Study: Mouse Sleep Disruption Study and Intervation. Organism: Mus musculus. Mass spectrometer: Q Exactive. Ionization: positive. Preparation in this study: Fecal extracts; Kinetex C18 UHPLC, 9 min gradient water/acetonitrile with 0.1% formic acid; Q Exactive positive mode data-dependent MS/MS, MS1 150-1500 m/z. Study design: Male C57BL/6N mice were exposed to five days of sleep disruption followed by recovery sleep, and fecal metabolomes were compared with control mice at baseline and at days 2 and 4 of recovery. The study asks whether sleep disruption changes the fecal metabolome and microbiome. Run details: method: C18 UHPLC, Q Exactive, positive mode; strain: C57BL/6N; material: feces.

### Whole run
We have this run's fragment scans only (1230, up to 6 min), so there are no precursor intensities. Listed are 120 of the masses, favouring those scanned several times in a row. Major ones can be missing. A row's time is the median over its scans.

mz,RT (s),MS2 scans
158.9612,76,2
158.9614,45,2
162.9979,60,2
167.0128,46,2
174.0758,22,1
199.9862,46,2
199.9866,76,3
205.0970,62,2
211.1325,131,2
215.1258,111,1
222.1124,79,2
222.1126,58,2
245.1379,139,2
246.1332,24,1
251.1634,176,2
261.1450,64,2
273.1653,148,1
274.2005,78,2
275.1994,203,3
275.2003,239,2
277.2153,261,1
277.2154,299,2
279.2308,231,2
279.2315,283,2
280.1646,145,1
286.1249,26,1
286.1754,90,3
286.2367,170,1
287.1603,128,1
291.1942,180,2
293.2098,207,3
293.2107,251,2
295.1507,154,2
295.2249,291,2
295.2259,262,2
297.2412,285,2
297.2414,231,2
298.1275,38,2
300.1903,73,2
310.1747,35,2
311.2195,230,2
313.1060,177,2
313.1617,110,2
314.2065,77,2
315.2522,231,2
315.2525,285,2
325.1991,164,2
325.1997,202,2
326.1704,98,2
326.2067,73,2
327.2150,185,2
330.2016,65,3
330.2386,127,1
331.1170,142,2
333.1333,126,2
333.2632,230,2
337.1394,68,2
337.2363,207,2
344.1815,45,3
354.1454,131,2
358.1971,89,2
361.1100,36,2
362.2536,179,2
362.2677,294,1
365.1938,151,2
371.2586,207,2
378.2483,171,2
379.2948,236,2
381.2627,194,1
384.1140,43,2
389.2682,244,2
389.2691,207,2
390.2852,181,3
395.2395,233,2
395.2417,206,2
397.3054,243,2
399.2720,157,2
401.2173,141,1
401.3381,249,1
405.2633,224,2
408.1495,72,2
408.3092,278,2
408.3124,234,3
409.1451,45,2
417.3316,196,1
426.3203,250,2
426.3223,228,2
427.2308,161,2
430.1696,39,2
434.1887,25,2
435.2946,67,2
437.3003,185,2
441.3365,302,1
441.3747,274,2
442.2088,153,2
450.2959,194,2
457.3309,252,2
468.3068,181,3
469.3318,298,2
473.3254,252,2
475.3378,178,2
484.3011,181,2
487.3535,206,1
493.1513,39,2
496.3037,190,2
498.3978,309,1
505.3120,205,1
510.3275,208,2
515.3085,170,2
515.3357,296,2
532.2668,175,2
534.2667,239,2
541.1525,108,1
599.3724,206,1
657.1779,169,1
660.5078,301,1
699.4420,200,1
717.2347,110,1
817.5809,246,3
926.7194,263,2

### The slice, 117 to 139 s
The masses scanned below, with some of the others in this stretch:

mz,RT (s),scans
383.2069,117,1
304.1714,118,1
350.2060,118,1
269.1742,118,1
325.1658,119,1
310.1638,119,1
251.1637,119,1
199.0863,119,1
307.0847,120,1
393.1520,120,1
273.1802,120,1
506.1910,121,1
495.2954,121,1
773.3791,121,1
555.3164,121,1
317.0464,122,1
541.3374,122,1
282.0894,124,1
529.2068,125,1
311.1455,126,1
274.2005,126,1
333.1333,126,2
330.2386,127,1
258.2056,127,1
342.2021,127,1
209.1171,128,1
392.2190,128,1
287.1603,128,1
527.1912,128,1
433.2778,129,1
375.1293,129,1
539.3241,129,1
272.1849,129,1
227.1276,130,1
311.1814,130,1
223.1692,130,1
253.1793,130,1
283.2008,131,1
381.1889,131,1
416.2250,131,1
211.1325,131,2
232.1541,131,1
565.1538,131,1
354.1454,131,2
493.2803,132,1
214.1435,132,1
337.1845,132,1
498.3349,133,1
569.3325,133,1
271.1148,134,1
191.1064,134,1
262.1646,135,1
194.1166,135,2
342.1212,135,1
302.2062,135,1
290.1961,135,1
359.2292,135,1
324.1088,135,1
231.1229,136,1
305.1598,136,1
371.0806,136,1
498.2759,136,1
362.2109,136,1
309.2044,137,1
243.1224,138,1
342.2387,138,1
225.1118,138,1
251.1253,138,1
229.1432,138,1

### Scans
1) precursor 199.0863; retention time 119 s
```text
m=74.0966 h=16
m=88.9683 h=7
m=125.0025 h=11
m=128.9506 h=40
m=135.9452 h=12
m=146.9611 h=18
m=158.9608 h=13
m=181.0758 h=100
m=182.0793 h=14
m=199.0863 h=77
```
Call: Likely formula C12H10N2O ([M+H]+, ion C12H11N2O+).

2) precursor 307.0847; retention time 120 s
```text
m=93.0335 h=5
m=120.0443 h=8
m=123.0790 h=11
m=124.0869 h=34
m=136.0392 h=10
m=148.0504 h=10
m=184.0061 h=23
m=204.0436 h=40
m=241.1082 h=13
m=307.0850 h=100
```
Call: [M+H]+ of C13H14N4O3S, probably Cc1cc(C)nc(NS(=O)(=O)c2ccc(NC=O)cc2)n1. Likely class: Benzene and substituted derivatives.
Annotated peaks: 93.0335: C6H5O+ | 120.0443: C7H6NO+ (*c1ccc(NC=O)cc1) | 123.0790: C6H9N3+• | 124.0869: C6H10N3+ (*Nc1nc(C)cc(C)n1) | 136.0392: C7H6NO2+ (loss of C6H9N3OS) | 148.0504: C7H6N3O+ (loss of C6H9NO2S) | 184.0061: C7H6NO3S+ (*S(=O)(=O)c1ccc(NC=O)cc1) | 204.0436: C6H10N3O3S+ (loss of C7H5N) | 241.1082: C13H13N4O+ (loss of H2O2S) | 307.0850: C13H15N4O3S+ (precursor)
Possible structures for C13H14N4O3S [M+H]+ (probability): Cc1cc(C)nc(NS(=O)(=O)c2ccc(NC=O)cc2)n1 73% | none of these 27%

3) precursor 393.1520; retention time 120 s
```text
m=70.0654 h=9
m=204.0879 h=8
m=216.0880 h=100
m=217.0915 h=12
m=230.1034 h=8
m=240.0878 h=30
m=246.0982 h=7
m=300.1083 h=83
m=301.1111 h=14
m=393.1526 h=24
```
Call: [M+H]+ of C16H20N6O6; best candidate, uncertain: COC(=O)NC(C(=O)OC)C(O)Cc1c(C)nc2n(C)c3nc[nH]c3c(=O)n12. Likely class: Carboxylic acids and derivatives.
Annotated peaks: 70.0654: C4H8N+ | 204.0879: C9H10N5O+ (loss of C7H11NO5) | 216.0880: C10H10N5O+ (loss of C6H11NO5) | 300.1083: C14H14N5O3+ (loss of C2H7NO3) | 393.1526: C16H21N6O6+ (precursor)
Possible structures for C16H20N6O6 [M+H]+ (probability): COC(=O)NC(C(=O)OC)C(O)Cc1c(C)nc2n(C)c3nc[nH]c3c(=O)n12 66% | COC(=O)NC(CC(O)c1c(C)nc2n(C)c3nc[nH]c3c(=O)n12)C(=O)OC (in silico) 3% | none of these 31%

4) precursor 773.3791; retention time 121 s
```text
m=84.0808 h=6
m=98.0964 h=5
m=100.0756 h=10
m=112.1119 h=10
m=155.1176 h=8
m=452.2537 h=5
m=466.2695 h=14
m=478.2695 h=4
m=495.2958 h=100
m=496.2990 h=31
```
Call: Fragments with one fitting formula: 112.1119 C7H14N+, 84.0808 C5H10N+.

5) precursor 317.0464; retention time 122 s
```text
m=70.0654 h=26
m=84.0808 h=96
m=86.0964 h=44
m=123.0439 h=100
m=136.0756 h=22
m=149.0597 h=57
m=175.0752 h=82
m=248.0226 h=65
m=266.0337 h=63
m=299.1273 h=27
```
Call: Fragments with one fitting formula: 86.0964 C5H12N+, 84.0808 C5H10N+, 70.0654 C4H8N+. Commonly read as 86.0964 (leucine or isoleucine immonium), 84.0808 (lysine or pipecolate immonium), 70.0654 (proline immonium), though other structures fit.

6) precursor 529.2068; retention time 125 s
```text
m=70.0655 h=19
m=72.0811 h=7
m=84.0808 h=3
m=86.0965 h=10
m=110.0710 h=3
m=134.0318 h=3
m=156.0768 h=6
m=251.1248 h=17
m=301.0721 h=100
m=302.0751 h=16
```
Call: Fragments with one fitting formula: 86.0965 C5H12N+, 72.0811 C4H10N+, 70.0655 C4H8N+. Commonly read as 70.0655 (proline immonium), though other structures fit.

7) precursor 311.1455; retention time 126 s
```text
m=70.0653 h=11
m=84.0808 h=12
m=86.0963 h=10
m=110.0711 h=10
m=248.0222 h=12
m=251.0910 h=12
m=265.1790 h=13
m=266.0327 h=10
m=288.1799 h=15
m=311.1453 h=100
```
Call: Fragments with one fitting formula: 110.0711 C5H8N3+, 86.0963 C5H12N+, 84.0808 C5H10N+, 70.0653 C4H8N+. Commonly read as 110.0711 (histidine immonium), 86.0963 (leucine or isoleucine immonium), 84.0808 (lysine or pipecolate immonium), though other structures fit.

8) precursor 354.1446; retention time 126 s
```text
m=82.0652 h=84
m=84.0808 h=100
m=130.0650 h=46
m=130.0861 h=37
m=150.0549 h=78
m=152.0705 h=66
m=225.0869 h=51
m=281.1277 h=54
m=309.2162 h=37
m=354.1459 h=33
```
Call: [M+H]+ of C19H19N3O4; best candidate, uncertain: Cc1ncc(CO)c(C2NC(C(=O)O)Cc3c2[nH]c2ccccc32)c1O.
Annotated peaks: 82.0652: C5H8N+ | 84.0808: C5H10N+ | 130.0650: C9H8N+ | 130.0861: C6H12NO2+ | 150.0549: C8H8NO2+ | 152.0705: C8H10NO2+ | 225.0869: C10H13N2O4+ (loss of C9H7N) | 281.1277: C17H17N2O2+ (loss of C2H3NO2) | 354.1459: C19H20N3O4+ (precursor)
Possible structures for C19H19N3O4 [M+H]+ (probability): Cc1ncc(CO)c(C2NC(C(=O)O)Cc3c2[nH]c2ccccc32)c1O 52% | none of these 48%

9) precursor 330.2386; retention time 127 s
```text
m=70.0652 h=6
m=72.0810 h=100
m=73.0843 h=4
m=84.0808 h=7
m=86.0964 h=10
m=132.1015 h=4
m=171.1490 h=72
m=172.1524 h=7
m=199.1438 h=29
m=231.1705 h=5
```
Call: Likely formula C16H31N3O4 ([M+H]+, ion C16H32N3O4+).
Annotated peaks: 70.0652: C4H8N+ | 72.0810: C4H10N+ | 84.0808: C5H10N+ | 86.0964: C5H12N+ | 171.1490: C9H19N2O+ (loss of C7H13NO3) | 199.1438: C10H19N2O2+ (loss of C6H13NO2) | 231.1705: C11H23N2O3+ (loss of C5H9NO)
Possible structures for C16H31N3O4 [M+H]+ (probability): Val-Val-Leu, CC(C)CC(NC(=O)C(NC(=O)C(N)C(C)C)C(C)C)C(=O)O 29% | Val-Val-Ile, CCC(C)C(NC(=O)C(NC(=O)C(N)C(C)C)C(C)C)C(=O)O 18% | none of these 53%

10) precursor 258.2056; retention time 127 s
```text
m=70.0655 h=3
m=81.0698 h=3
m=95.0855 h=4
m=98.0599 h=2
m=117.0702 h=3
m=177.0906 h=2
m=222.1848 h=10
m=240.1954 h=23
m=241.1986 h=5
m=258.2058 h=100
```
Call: Likely formula C14H27NO3 ([M+H]+, ion C14H28NO3+).
Annotated peaks: 70.0655: C4H8N+ (loss of C10H20O3) | 81.0698: C6H9+ (loss of C8H19NO3) | 95.0855: C7H11+ (loss of C7H17NO3) | 98.0599: C5H8NO+ (loss of C9H20O2) | 117.0702: C9H9+ | 222.1848: C14H24NO+ (loss of 2 H2O) | 240.1954: C14H26NO2+ (loss of H2O) | 258.2058: C14H28NO3+ (precursor)
Possible structures for C14H27NO3 [M+H]+ (probability): CC1NC(CCCCCCCC(=O)O)CCC1O 13% | none of these 87%

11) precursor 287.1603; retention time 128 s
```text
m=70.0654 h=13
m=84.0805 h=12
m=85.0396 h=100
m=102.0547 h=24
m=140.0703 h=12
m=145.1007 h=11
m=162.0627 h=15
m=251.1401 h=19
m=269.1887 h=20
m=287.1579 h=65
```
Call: Mass differences fit 2 H2O to 251.1401, C8H13NO5 to 84.0805. Candidate ion formulas, none certain: C13H23N2O5+ 0.80. Top candidate: [M+H]+ of C13H22N2O5. Under C13H23N2O5+: assigned product ions: 251.1401 C13H19N2O3+, 145.1007 C11H13+, 140.0703 C7H10NO2+, 102.0547 C4H8NO2+, 85.0396 C3H5N2O+, 84.0805 C5H10N+, 70.0654 C4H8N+.

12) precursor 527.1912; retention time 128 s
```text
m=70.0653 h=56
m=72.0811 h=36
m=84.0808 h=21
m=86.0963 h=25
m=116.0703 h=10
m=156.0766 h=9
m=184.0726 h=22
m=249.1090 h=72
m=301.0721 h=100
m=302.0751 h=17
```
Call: Fragments with one fitting formula: 116.0703 C5H10NO2+, 86.0963 C5H12N+, 84.0808 C5H10N+, 72.0811 C4H10N+, 70.0653 C4H8N+. Commonly read as 84.0808 (lysine or pipecolate immonium), 70.0653 (proline immonium), though other structures fit.

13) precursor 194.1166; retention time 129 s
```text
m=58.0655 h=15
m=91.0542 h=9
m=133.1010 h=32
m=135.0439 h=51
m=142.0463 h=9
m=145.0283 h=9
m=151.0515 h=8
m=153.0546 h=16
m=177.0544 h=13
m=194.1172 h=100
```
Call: Best ion formula, uncertain: C11H16NO2+.
Annotated peaks: 58.0655: C3H8N+ (loss of C8H8O2) | 91.0542: C7H7+ (loss of C4H9NO2) | 133.1010: C10H13+ (loss of CH3NO2) | 135.0439: C8H7O2+ (loss of C3H9N) | 194.1172: C11H16NO2+ (precursor)
Possible structures for C11H15NO2 [M+H]+ (probability): 1,3-Benzodioxolylbutanamine, CCC(N)Cc1ccc2c(c1)OCO2 15% | none of these 85%

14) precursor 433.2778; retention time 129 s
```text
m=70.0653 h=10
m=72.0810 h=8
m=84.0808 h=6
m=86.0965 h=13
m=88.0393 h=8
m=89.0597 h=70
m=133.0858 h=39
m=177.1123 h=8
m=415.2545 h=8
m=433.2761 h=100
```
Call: Fragments with one fitting formula: 89.0597 C4H9O2+, 88.0393 C3H6NO2+, 86.0965 C5H12N+, 84.0808 C5H10N+, 72.0810 C4H10N+, 70.0653 C4H8N+. Commonly read as 89.0597 (polyethylene glycol unit), 86.0965 (leucine or isoleucine immonium), though other structures fit.

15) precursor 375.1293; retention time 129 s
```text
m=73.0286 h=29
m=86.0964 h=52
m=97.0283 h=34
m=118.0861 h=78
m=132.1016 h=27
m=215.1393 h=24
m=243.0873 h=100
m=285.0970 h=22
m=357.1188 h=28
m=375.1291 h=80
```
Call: Best ion formula, uncertain: C17H19N4O6+.
Annotated peaks: 73.0286: C3H5O2+ | 86.0964: C5H12N+ | 97.0283: C5H5O2+ | 118.0861: C5H12NO2+ | 243.0873: C12H11N4O2+ (loss of C5H8O4) | 285.0970: C14H13N4O3+ (loss of C3H6O3) | 357.1188: C17H17N4O5+ (loss of H2O) | 375.1291: C17H19N4O6+ (precursor)
Possible structures for C17H18N4O6 [M+H]+ (probability): Vitamin B2 aldehyde, Cc1cc2nc3c(=O)[nH]c(=O)nc-3n(CC(O)C(O)C(O)C=O)c2cc1C 41% | Cc1cc2nc3c(=O)[nH]c(=O)nc-3n(CC3OC(O)C(O)C3O)c2cc1C 11% | Cc1cc2nc3c(=O)[nH]c(=O)nc-3n(C3OCC(O)C(O)C3O)c2cc1C 6% | none of these 42%

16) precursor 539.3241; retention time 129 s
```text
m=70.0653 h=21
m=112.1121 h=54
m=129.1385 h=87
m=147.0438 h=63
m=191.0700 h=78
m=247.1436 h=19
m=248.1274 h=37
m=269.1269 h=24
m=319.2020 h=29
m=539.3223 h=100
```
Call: Likely formula C30H42N4O5 ([M+H]+, ion C30H43N4O5+).
Annotated peaks: 70.0653: C4H8N+ | 112.1121: C7H14N+ | 129.1385: C7H17N2+ | 147.0438: C9H7O2+ | 191.0700: C11H11O3+ | 247.1436: C14H19N2O2+ | 248.1274: C14H18NO3+ | 269.1269: C16H17N2O2+ | 319.2020: C18H27N2O3+ | 539.3223: C30H43N4O5+ (precursor)
Possible structures for C30H42N4O5 [M+H]+ (probability): COc1ccc(C=CC(=O)N2CCCCNCCCNC(c3ccc(O)cc3)CC(=O)NCCC2)cc1OC (in silico) 11% | none of these 89%

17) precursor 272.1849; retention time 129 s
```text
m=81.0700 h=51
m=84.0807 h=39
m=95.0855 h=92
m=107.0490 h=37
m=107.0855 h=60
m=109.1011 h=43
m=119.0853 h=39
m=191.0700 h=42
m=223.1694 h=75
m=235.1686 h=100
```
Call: Likely formula C14H25NO4 ([M+H]+, ion C14H26NO4+). This scan alone may not settle the call.
Annotated peaks: 81.0700: C6H9+ (loss of C8H17NO4) | 84.0807: C5H10N+ (loss of C9H16O4) | 95.0855: C7H11+ (loss of C7H15NO4) | 107.0490: C7H7O+ | 107.0855: C8H11+ (loss of C6H15NO4) | 109.1011: C8H13+ (loss of C6H13NO4) | 119.0853: C9H11+

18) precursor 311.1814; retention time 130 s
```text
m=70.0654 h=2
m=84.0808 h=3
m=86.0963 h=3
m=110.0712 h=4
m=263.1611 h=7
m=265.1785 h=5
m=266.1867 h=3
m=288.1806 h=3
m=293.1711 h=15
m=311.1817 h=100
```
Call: Mass differences fit H2O to 293.1711. Fragments with one fitting formula: 86.0963 C5H12N+, 84.0808 C5H10N+, 70.0654 C4H8N+. Commonly read as 86.0963 (leucine or isoleucine immonium), 84.0808 (lysine or pipecolate immonium), 70.0654 (proline immonium), though other structures fit.

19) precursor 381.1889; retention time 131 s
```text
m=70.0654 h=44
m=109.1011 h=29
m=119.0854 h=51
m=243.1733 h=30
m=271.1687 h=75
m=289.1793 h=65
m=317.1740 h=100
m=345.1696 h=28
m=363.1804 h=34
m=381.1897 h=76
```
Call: Mass differences fit 2 H2O to 345.1696, CH2O2 + H2O to 317.1740. Fragments with one fitting formula: 119.0854 C9H11+, 109.1011 C8H13+, 70.0654 C4H8N+. Commonly read as 70.0654 (proline immonium), though other structures fit.

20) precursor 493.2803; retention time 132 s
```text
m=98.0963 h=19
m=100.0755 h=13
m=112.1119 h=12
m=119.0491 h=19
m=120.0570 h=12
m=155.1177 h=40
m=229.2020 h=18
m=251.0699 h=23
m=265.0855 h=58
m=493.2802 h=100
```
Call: [M+H]+ of C28H36N4O4; a weak lead is O=C1C2c3cc(ccc3OC2c2ccc(O)cc2)C2CC(O)=NCCCN1CCCCNCCCN2 or something close to it. Likely class: 2-arylbenzofuran flavonoids.
Annotated peaks: 98.0963: C6H12N+ | 100.0755: C5H10NO+ | 112.1119: C7H14N+ | 119.0491: C8H7O+ | 120.0570: C8H8O+• | 155.1177: C8H15N2O+ | 229.2020: C11H25N4O+ | 251.0699: C16H11O3+ | 265.0855: C17H13O3+ | 493.2802: C28H37N4O4+ (precursor)
Possible structures for C28H36N4O4 [M+H]+ (probability): O=C1C2c3cc(ccc3OC2c2ccc(O)cc2)C2CC(O)=NCCCN1CCCCNCCCN2 35% | O=C1CC2NCCCNCCCCN(CCCN1)C(=O)C=Cc1ccc(O)c(c1)Oc1ccc2cc1 12% | O=C1CC2NCCCNCCCCN(CCCN1)C(=O)C1c3c(cccc32)OC1c1ccc(O)cc1 11% | O=C1CC2NCCCCNCCCN(CCCN1)C(=O)C1c3cc2ccc3OC1c1ccc(O)cc1 6% | none of these 36%

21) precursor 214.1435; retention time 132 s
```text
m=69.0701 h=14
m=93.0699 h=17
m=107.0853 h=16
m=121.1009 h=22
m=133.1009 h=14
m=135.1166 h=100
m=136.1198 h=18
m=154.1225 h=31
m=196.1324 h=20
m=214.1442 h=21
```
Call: Ion formula C11H20NO3+; adduct and structure open.
Annotated peaks: 69.0701: C5H9+ (loss of C6H11NO3) | 93.0699: C7H9+ (loss of C4H11NO3) | 107.0853: C8H11+ (loss of C3H9NO3) | 133.1009: C10H13+ | 135.1166: C10H15+ (loss of CH5NO3) | 154.1225: C9H16NO+ (loss of C2H4O2) | 196.1324: C11H18NO2+ (loss of H2O) | 214.1442: C11H20NO3+ (precursor)

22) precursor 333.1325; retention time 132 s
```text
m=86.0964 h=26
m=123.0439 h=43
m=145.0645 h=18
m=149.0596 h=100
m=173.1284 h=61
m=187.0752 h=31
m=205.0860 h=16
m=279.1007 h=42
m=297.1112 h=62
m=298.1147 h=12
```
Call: Mass differences fit 2 H2O to 297.1112, 3 H2O to 279.1007, C6H10O4 to 187.0752. Fragments with one fitting formula: 86.0964 C5H12N+. Commonly read as 86.0964 (leucine or isoleucine immonium), though other structures fit.

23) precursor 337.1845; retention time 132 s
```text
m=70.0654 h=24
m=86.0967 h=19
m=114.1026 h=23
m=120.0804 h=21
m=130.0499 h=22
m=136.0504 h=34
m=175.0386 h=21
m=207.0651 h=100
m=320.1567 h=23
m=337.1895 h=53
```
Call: Fragments with one fitting formula: 130.0499 C5H8NO3+, 120.0804 C8H10N+, 86.0967 C5H12N+, 70.0654 C4H8N+. Commonly read as 120.0804 (phenylalanine immonium), 86.0967 (leucine or isoleucine immonium), 70.0654 (proline immonium), though other structures fit. Candidate ion formulas, none certain: C14H26N4NaO4+ 0.39.

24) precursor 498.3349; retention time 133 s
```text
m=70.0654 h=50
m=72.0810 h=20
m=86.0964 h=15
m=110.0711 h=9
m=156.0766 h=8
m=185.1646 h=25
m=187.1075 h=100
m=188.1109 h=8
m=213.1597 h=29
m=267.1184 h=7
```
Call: Fragments with one fitting formula: 110.0711 C5H8N3+, 86.0964 C5H12N+, 72.0810 C4H10N+, 70.0654 C4H8N+. Commonly read as 86.0964 (leucine or isoleucine immonium), 70.0654 (proline immonium), though other structures fit.

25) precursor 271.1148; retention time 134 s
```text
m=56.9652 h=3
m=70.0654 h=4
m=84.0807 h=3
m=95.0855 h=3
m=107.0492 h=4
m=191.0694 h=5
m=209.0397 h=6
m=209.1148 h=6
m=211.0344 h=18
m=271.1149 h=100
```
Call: Fragments with one fitting formula: 107.0492 C7H7O+, 95.0855 C7H11+, 84.0807 C5H10N+, 70.0654 C4H8N+. Commonly read as 84.0807 (lysine or pipecolate immonium), 70.0654 (proline immonium), though other structures fit.

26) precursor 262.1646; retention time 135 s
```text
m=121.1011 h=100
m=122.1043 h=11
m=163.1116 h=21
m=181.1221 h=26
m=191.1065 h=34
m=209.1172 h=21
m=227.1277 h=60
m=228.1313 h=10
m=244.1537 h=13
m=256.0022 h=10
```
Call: Ion formula C12H24NO5+; adduct and structure open.
Annotated peaks: 163.1116: C11H15O+ | 181.1221: C11H17O2+ | 191.1065: C12H15O2+ | 209.1172: C12H17O3+ (loss of 2 H2O + NH3) | 227.1277: C12H19O4+ (loss of H2O + NH3) | 244.1537: C12H22NO4+ (loss of H2O)

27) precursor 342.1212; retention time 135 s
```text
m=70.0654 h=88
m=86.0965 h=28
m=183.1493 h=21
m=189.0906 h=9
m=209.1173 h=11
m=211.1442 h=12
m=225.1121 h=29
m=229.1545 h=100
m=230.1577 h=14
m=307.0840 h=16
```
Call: Best ion formula, uncertain: C12H24NO8S+.

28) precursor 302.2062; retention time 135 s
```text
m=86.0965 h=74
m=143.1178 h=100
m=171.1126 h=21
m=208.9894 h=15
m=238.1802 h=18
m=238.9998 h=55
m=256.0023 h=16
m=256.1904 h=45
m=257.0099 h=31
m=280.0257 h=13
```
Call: Likely formula C14H27N3O4 ([M+H]+, ion C14H28N3O4+).
Annotated peaks: 86.0965: C5H12N+ | 143.1178: C7H15N2O+ (loss of C7H13NO3) | 171.1126: C8H15N2O2+ (loss of C6H13NO2)
Possible structures for C14H27N3O4 [M+H]+ (probability): Gly-Ile-Ile, CCC(C)C(NC(=O)C(NC(=O)CN)C(C)CC)C(=O)O 22% | Gly-Leu-Ile, CCC(C)C(NC(=O)C(CC(C)C)NC(=O)CN)C(=O)O 8% | Gly-Ile-Leu, CCC(C)C(NC(=O)CN)C(=O)NC(CC(C)C)C(=O)O 7% | Ala-Val-Ile, CCC(C)C(NC(=O)C(NC(=O)C(C)N)C(C)C)C(=O)O 6% | none of these 57%

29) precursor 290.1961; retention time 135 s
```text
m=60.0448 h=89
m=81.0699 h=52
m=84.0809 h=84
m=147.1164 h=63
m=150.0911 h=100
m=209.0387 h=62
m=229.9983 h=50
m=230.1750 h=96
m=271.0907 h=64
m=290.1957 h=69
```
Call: Best ion formula, uncertain: C14H28NO5+. This ion alone may not settle the call.
Annotated peaks: 60.0448: C2H6NO+ | 81.0699: C6H9+ | 84.0809: C5H10N+ | 147.1164: C11H15+ | 150.0911: C9H12NO+ | 230.1750: C12H24NO3+ (loss of C2H4O2) | 290.1957: C14H28NO5+ (precursor)

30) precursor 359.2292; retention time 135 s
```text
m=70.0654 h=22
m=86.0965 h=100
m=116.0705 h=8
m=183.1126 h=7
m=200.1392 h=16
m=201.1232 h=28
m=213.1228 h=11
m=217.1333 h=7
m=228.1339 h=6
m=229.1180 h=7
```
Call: [M+H]+ of C16H30N4O5; a weak lead is Asn-Leu-Ile, CCC(C)C(NC(=O)C(CC(C)C)NC(=O)C(N)CC(N)=O)C(=O)O or something close to it.
Annotated peaks: 70.0654: C4H8N+ | 86.0965: C5H12N+ | 116.0705: C5H10NO2+ | 183.1126: C9H15N2O2+ (loss of C7H16N2O3) | 200.1392: C9H18N3O2+ (loss of C7H13NO3) | 201.1232: C9H17N2O3+ (loss of C7H14N2O2) | 213.1228: C10H17N2O3+ (loss of C6H14N2O2) | 217.1333: C13H17N2O+ | 228.1339: C10H18N3O3+ (loss of C6H13NO2) | 229.1180: C10H17N2O4+ (loss of C6H14N2O)

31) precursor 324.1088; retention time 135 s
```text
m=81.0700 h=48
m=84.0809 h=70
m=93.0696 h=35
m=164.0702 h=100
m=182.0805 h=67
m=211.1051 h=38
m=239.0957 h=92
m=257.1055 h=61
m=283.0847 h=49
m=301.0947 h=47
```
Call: Fragments with one fitting formula: 93.0696 C7H9+, 84.0809 C5H10N+, 81.0700 C6H9+. Commonly read as 84.0809 (lysine or pipecolate immonium), though other structures fit. Candidate ion formulas, none certain: C12H22NO7S+ 0.14.

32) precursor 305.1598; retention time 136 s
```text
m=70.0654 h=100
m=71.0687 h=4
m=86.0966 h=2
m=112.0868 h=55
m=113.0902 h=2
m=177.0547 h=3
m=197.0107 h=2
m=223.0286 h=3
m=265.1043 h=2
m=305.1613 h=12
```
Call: Best ion formula, uncertain: C15H21N4O3+.
Annotated peaks: 70.0654: C4H8N+ | 112.0868: C5H10N3+ (loss of C10H11NO3) | 305.1613: C15H21N4O3+ (precursor)
Possible structures for C15H20N4O3 [M+H]+ (probability): COc1cc(C=CC(=O)NC2CCCN2C(=N)N)ccc1O (in silico) 13% | none of these 87%

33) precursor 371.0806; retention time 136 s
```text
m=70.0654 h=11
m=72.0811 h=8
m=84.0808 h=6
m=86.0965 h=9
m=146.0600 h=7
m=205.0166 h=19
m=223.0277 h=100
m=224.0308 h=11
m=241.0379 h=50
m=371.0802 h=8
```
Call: Likely metal adduct ion.

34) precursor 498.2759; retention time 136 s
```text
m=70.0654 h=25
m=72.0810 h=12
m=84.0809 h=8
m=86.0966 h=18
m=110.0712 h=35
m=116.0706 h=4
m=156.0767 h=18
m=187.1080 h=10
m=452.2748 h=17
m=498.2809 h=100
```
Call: Fragments with one fitting formula: 116.0706 C5H10NO2+, 86.0966 C5H12N+, 84.0809 C5H10N+, 72.0810 C4H10N+, 70.0654 C4H8N+. Commonly read as 86.0966 (leucine or isoleucine immonium), 84.0809 (lysine or pipecolate immonium), 70.0654 (proline immonium), though other structures fit.

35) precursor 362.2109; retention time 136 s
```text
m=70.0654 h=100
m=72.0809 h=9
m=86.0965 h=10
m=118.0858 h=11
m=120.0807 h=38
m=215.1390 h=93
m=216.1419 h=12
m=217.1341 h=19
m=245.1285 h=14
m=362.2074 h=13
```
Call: Fragments with one fitting formula: 120.0807 C8H10N+, 118.0858 C5H12NO2+, 86.0965 C5H12N+, 72.0809 C4H10N+, 70.0654 C4H8N+. Commonly read as 120.0807 (phenylalanine immonium), 70.0654 (proline immonium), though other structures fit.

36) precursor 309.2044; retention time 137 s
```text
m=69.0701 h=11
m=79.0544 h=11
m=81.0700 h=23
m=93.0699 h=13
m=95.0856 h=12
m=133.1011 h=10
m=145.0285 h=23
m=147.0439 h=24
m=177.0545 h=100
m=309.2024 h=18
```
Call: Best ion formula, uncertain: C18H29O4+.
Annotated peaks: 69.0701: C5H9+ | 79.0544: C6H7+ | 81.0700: C6H9+ | 93.0699: C7H9+ | 95.0856: C7H11+ | 133.1011: C10H13+ (loss of C8H16O4) | 145.0285: C9H5O2+ | 147.0439: C9H7O2+ | 309.2024: C18H29O4+ (precursor)

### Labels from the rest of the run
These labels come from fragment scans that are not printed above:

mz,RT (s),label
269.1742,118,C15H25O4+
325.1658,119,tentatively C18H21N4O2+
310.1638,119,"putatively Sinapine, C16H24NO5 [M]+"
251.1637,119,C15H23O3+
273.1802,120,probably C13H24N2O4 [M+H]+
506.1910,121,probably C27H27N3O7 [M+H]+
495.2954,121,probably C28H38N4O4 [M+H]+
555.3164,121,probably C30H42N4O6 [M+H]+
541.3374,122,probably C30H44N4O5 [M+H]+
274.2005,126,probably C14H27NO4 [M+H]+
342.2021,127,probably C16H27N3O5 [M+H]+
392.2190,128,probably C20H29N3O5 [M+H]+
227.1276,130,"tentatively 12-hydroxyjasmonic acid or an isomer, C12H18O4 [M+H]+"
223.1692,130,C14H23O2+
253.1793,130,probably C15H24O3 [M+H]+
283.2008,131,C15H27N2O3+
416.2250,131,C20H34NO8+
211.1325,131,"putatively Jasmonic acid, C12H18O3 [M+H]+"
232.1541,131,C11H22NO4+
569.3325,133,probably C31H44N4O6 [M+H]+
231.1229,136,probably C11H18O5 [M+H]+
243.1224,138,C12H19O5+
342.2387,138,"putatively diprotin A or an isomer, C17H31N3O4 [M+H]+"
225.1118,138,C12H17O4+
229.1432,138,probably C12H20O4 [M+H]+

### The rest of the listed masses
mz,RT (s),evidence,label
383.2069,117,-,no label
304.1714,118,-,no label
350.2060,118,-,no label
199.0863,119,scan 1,probably C12H10N2O [M+H]+
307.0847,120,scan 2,"likely Cc1cc(C)nc(NS(=O)(=O)c2ccc(NC=O)cc2)n1, C13H14N4O3S [M+H]+"
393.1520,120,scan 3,"tentatively COC(=O)NC(C(=O)OC)C(O)Cc1c(C)nc2n(C)c3nc[nH]c3c(=O)n12, C16H20N6O6 [M+H]+"
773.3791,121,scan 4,no label
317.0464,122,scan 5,no label
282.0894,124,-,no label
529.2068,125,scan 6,no label
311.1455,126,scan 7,no label
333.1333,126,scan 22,no label
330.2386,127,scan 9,probably C16H31N3O4 [M+H]+
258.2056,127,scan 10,probably C14H27NO3 [M+H]+
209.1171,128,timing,probably [M+H-H2O]+ of the molecule that gives 227.1276 (tentatively 12-hydroxyjasmonic acid or an isomer)
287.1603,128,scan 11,no label
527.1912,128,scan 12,no label
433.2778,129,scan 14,no label
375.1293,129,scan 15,tentatively C17H19N4O6+
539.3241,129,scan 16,probably C30H42N4O5 [M+H]+
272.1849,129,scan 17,probably C14H25NO4 [M+H]+
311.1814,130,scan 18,no label
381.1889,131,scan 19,no label
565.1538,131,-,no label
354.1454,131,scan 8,"tentatively Cc1ncc(CO)c(C2NC(C(=O)O)Cc3c2[nH]c2ccccc32)c1O, C19H19N3O4 [M+H]+"
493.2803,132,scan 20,"tentatively O=C1C2c3cc(ccc3OC2c2ccc(O)cc2)C2CC(O)=NCCCN1CCCCNCCCN2 or an isomer, C28H36N4O4 [M+H]+"
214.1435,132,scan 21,C11H20NO3+
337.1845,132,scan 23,no label
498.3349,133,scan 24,no label
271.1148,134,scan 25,no label
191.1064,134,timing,probably [M+H-2H2O]+ of the molecule that gives 227.1276 (tentatively 12-hydroxyjasmonic acid or an isomer)
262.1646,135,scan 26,C12H24NO5+
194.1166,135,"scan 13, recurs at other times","tentatively C11H16NO2+ (perhaps background, or a peak's tail)"
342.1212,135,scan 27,tentatively C12H24NO8S+
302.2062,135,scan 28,probably C14H27N3O4 [M+H]+
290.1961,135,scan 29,tentatively C14H28NO5+
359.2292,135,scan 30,"tentatively Asn-Leu-Ile or an isomer, C16H30N4O5 [M+H]+"
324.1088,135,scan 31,no label
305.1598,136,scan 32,tentatively C15H21N4O3+
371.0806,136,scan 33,probably a metal adduct ion
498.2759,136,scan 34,no label
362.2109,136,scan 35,no label
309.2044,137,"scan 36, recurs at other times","tentatively C18H29O4+ (perhaps background, or a peak's tail)"
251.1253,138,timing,probably [M+Na]+ of the molecule that gives 229.1432 (C12H20O4)

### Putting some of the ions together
- At 130 s, 3 masses probably come from one molecule, tentatively 12-hydroxyjasmonic acid or an isomer (C12H18O4): 227.1276 [M+H]+, 209.1171 [M+H-H2O]+ and 191.1064 [M+H-2H2O]+.
- At 138 s, 2 masses probably come from one molecule, C12H20O4: 229.1432 [M+H]+ and 251.1253 [M+Na]+.